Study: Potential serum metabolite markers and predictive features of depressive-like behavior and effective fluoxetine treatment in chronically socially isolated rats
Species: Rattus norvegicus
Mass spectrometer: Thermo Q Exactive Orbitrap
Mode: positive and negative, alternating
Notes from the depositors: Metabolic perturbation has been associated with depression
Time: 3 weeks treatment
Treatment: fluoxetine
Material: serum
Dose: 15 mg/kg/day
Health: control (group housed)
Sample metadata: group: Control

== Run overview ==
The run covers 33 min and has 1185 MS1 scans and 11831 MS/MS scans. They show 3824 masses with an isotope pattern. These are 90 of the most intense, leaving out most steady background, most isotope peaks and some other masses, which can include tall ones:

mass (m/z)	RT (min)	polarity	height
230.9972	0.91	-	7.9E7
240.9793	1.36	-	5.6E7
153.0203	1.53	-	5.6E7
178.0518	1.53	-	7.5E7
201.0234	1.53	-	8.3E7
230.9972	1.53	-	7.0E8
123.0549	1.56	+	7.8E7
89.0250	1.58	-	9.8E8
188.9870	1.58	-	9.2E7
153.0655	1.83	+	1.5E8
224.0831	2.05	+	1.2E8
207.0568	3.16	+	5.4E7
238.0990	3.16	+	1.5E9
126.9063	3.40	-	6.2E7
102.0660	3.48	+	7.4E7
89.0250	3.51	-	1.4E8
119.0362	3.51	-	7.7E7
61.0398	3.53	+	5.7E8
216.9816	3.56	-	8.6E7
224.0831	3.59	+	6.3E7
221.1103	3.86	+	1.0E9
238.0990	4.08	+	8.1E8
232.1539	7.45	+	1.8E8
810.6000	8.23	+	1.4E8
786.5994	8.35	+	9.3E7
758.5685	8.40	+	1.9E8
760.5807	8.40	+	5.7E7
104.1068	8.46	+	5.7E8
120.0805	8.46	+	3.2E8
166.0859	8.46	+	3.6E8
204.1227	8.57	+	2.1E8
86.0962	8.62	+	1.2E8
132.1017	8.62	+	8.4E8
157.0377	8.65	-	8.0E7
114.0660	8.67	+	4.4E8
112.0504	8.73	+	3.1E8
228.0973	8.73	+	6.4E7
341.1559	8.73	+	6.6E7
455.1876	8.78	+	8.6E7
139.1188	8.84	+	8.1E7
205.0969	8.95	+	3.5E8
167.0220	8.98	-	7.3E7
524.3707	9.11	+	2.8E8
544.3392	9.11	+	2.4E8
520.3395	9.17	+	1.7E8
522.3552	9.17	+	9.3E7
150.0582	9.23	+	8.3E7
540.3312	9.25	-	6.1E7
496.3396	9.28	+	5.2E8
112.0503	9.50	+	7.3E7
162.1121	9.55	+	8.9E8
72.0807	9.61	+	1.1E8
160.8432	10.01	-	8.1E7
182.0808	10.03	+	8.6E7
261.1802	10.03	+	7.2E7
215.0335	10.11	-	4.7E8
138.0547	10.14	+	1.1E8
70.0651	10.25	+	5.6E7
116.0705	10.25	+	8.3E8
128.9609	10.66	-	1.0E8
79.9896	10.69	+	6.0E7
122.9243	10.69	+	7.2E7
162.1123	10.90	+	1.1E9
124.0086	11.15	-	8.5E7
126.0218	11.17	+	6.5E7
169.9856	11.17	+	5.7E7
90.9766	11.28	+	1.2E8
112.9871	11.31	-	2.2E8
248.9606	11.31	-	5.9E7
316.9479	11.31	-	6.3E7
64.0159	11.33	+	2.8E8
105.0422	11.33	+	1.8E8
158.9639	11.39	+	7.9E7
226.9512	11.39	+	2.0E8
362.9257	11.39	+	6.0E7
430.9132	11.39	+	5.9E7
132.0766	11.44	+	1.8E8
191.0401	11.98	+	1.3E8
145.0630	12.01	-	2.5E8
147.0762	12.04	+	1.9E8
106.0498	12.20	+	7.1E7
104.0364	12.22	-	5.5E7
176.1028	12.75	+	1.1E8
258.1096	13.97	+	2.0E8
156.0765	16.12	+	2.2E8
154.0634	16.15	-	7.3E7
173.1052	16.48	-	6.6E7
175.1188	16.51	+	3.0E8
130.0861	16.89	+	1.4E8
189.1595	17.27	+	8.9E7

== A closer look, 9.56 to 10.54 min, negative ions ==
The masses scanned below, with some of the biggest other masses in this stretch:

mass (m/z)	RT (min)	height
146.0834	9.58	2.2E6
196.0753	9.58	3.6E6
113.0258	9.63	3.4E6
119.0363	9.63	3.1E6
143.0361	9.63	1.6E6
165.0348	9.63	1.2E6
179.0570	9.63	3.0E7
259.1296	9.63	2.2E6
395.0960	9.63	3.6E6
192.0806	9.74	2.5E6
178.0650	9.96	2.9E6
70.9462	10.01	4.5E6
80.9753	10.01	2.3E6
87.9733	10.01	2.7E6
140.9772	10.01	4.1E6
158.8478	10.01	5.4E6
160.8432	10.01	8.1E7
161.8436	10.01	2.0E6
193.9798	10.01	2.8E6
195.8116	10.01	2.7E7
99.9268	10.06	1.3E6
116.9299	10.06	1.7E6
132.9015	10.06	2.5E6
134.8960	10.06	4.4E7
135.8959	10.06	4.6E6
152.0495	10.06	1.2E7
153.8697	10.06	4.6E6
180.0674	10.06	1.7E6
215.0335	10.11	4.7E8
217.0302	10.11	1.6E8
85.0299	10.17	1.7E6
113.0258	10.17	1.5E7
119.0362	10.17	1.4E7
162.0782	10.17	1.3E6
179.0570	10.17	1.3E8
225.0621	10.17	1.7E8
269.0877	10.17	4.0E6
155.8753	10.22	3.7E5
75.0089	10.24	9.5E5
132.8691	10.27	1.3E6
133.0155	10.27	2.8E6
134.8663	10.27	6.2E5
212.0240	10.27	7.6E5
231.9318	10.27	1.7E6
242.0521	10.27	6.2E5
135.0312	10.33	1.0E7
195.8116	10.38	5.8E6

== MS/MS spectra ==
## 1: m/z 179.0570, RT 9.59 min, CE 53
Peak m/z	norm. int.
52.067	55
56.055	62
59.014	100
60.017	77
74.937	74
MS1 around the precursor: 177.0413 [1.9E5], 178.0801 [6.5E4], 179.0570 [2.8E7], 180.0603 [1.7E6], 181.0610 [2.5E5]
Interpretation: Tentative composition C7H7N4O2-. Some main peaks are unassigned, so the spectrum may be mixed.

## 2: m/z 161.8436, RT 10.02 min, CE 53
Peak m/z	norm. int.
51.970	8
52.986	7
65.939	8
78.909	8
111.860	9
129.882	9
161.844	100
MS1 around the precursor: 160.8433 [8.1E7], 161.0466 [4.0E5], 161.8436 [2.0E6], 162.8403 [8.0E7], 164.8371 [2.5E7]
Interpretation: Likely inorganic or metal-containing ion.

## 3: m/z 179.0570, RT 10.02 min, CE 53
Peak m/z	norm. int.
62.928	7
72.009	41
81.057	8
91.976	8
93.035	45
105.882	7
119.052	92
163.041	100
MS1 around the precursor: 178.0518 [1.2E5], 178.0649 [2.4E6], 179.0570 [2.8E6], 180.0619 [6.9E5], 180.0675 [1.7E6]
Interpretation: No confident match or formula.

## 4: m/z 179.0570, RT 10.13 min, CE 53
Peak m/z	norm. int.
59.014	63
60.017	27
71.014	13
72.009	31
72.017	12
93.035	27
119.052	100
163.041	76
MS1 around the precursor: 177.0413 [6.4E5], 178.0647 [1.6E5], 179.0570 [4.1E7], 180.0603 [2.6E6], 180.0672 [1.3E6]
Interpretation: Tentative composition C7H7N4O2-. This scan alone may not settle the call. Some main peaks are unassigned, so the spectrum may be mixed.

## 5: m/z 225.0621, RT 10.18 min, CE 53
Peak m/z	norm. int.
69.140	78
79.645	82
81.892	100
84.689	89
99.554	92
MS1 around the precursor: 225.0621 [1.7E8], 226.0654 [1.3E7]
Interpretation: Elutes with scan 4, and the two masses fit one molecule, C7H8N4O2, as [M-H]- there and [M+HCOO]- here. That would make the ion C8H9N4O4-.

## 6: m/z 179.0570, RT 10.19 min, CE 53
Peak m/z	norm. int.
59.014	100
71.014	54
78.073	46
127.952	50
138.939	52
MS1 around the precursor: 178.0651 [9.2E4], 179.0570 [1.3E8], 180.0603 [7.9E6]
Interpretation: Ion C7H7N4O2-, likely [M-H]- of C7H8N4O2; structure open.
Ranked candidates for C7H8N4O2 [M-H]-:
Theophylline, Cn1c(=O)c2[nH]cnc2n(C)c1=O, p=27%
(pyrazin-2-yliminomethylamino) acetate, CC(=O)ONC=Nc1cnccn1, p=4%
(pyrimidin-5-yliminomethylamino) acetate, CC(=O)ONC=Nc1cncnc1, p=4%
other, p=65%
Fragment ions:
59.014 C2H3O2- (loss of C5H4N4)
71.014 C3H3O2- (loss of C4H4N4)

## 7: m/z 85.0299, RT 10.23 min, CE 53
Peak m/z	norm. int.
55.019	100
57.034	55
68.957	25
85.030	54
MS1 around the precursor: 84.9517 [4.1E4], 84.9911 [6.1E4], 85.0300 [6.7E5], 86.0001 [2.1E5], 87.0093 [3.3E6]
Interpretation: Ion C4H5O2-, likely [M-H]- of C4H6O2; structure open.
Ranked candidates for C4H6O2 [M-H]-:
Methacrylic acid, C=C(C)C(=O)O, p=25%
3-methyl-2H-oxet-4-ol, CC1=C(O)OC1, p=7%
Cyclopropane carboxylic acid, O=C(O)C1CC1, p=7%
1-(oxiran-2-yl)ethenol, C=C(O)C1CO1, p=6%
other, p=55%
Fragment ions:
55.019 C3H3O- (loss of CH2O)
57.034 C3H5O- (loss of CO)
85.030 precursor

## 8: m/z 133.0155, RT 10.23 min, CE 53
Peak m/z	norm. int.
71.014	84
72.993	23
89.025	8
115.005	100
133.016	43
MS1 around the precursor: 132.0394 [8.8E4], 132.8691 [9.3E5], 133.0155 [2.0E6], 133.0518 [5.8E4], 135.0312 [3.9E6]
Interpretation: Mass differences fit H2O to 115.005.

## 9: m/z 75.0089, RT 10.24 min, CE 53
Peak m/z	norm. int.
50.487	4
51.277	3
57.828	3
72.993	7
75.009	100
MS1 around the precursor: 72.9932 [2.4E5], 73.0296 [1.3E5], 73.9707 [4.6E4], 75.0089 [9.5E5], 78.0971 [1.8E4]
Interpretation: Composition C2H3O3-; not identified further. This scan alone may not settle the call.

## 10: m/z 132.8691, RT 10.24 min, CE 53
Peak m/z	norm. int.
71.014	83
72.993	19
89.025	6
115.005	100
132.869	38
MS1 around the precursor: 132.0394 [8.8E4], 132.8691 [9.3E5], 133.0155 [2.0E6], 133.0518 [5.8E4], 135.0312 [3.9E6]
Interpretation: No annotation. The spectrum may be mixed.

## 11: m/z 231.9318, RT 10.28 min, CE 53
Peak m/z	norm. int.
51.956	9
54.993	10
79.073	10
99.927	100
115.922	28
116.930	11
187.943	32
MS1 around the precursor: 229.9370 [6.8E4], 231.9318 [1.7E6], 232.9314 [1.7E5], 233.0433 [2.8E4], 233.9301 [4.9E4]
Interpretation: Likely inorganic or metal-containing ion.

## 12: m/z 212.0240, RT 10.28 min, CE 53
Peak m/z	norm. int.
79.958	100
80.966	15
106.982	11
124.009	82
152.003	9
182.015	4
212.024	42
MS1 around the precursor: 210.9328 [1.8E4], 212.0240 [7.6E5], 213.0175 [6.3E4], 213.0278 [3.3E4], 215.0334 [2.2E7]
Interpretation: Probably not a sample metabolite as such: calcium adduct ion, CaC7H10NO4-.

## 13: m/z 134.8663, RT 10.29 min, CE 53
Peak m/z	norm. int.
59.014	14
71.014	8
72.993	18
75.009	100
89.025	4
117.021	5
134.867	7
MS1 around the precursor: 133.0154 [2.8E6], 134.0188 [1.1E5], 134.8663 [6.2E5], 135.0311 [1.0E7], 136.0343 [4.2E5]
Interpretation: Unknown. The spectrum may be mixed.

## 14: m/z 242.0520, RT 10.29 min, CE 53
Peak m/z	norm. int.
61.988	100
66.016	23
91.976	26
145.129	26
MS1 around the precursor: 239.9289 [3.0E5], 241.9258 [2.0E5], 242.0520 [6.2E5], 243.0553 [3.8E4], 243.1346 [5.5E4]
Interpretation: Likely inorganic or metal-containing ion.

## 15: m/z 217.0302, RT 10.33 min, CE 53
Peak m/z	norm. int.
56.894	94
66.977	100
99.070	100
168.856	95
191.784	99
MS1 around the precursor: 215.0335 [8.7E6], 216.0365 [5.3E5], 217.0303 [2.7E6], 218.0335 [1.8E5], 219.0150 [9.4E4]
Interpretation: Likely inorganic or metal-containing ion.

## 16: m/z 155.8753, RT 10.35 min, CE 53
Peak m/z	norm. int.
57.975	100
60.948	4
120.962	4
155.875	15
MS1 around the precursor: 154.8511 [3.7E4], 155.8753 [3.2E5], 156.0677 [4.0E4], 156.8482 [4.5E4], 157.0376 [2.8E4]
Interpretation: Likely inorganic or metal-containing ion. This scan alone may not settle the call.

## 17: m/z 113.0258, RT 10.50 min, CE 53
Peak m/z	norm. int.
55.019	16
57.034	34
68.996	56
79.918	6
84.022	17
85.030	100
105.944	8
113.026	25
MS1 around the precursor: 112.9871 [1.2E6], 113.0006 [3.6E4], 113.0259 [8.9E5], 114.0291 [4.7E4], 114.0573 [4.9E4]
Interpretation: Unknown. The spectrum may be mixed.

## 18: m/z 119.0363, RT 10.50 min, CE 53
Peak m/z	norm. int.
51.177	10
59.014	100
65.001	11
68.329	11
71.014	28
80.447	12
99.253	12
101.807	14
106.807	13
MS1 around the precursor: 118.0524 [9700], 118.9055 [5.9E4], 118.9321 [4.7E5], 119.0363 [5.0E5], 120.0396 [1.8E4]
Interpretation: Tentative composition C5H3N4-. Some main peaks are unassigned, so the spectrum may be mixed. The spectrum may be mixed.

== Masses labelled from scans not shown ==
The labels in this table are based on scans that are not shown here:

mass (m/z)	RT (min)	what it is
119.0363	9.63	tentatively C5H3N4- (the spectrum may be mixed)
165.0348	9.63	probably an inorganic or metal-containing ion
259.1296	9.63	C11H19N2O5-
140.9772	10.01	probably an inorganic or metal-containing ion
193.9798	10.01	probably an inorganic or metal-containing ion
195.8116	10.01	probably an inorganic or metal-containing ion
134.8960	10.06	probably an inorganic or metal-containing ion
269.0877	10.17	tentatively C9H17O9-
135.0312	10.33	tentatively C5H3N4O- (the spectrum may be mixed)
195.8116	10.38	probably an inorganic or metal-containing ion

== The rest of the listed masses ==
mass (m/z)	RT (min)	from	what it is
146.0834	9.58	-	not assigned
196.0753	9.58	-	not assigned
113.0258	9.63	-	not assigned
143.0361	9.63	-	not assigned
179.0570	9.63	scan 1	tentatively C7H7N4O2- (the spectrum may be mixed)
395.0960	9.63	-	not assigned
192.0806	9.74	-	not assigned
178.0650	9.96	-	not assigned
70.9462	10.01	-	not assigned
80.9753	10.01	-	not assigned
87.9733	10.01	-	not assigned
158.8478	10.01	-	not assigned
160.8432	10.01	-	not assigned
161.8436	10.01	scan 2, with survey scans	probably an isotope peak of 160.8432
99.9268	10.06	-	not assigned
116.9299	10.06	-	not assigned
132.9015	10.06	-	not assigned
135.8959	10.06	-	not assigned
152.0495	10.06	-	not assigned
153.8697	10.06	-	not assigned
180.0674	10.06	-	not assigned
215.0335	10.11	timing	probably [M+Cl]- of the molecule that gives 179.0570 (C7H8N4O2)
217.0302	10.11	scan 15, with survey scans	probably an isotope peak of 215.0335
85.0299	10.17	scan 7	probably C4H6O2 [M-H]-
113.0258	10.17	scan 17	not assigned
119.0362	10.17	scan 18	tentatively C5H3N4- (the spectrum may be mixed)
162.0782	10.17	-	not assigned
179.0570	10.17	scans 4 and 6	probably C7H8N4O2 [M-H]-
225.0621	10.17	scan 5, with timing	probably [M+HCOO]- of the molecule that gives 179.0570 (C7H8N4O2)
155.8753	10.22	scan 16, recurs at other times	probably an inorganic or metal-containing ion (perhaps background, or a peak's tail)
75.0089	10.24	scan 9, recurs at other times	probably C2H3O3- (perhaps background, or a peak's tail)
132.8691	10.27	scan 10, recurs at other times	not assigned (perhaps background, or a peak's tail)
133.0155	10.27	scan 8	not assigned
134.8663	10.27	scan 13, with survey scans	probably an isotope peak of 132.8691
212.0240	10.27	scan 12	probably a calcium adduct ion
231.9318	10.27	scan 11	probably an inorganic or metal-containing ion
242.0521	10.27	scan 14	probably an inorganic or metal-containing ion

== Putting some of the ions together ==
- At 10.17 min, 3 masses probably come from one molecule, C7H8N4O2: 179.0570 [M-H]-, 225.0621 [M+HCOO]- and 215.0335 [M+Cl]-.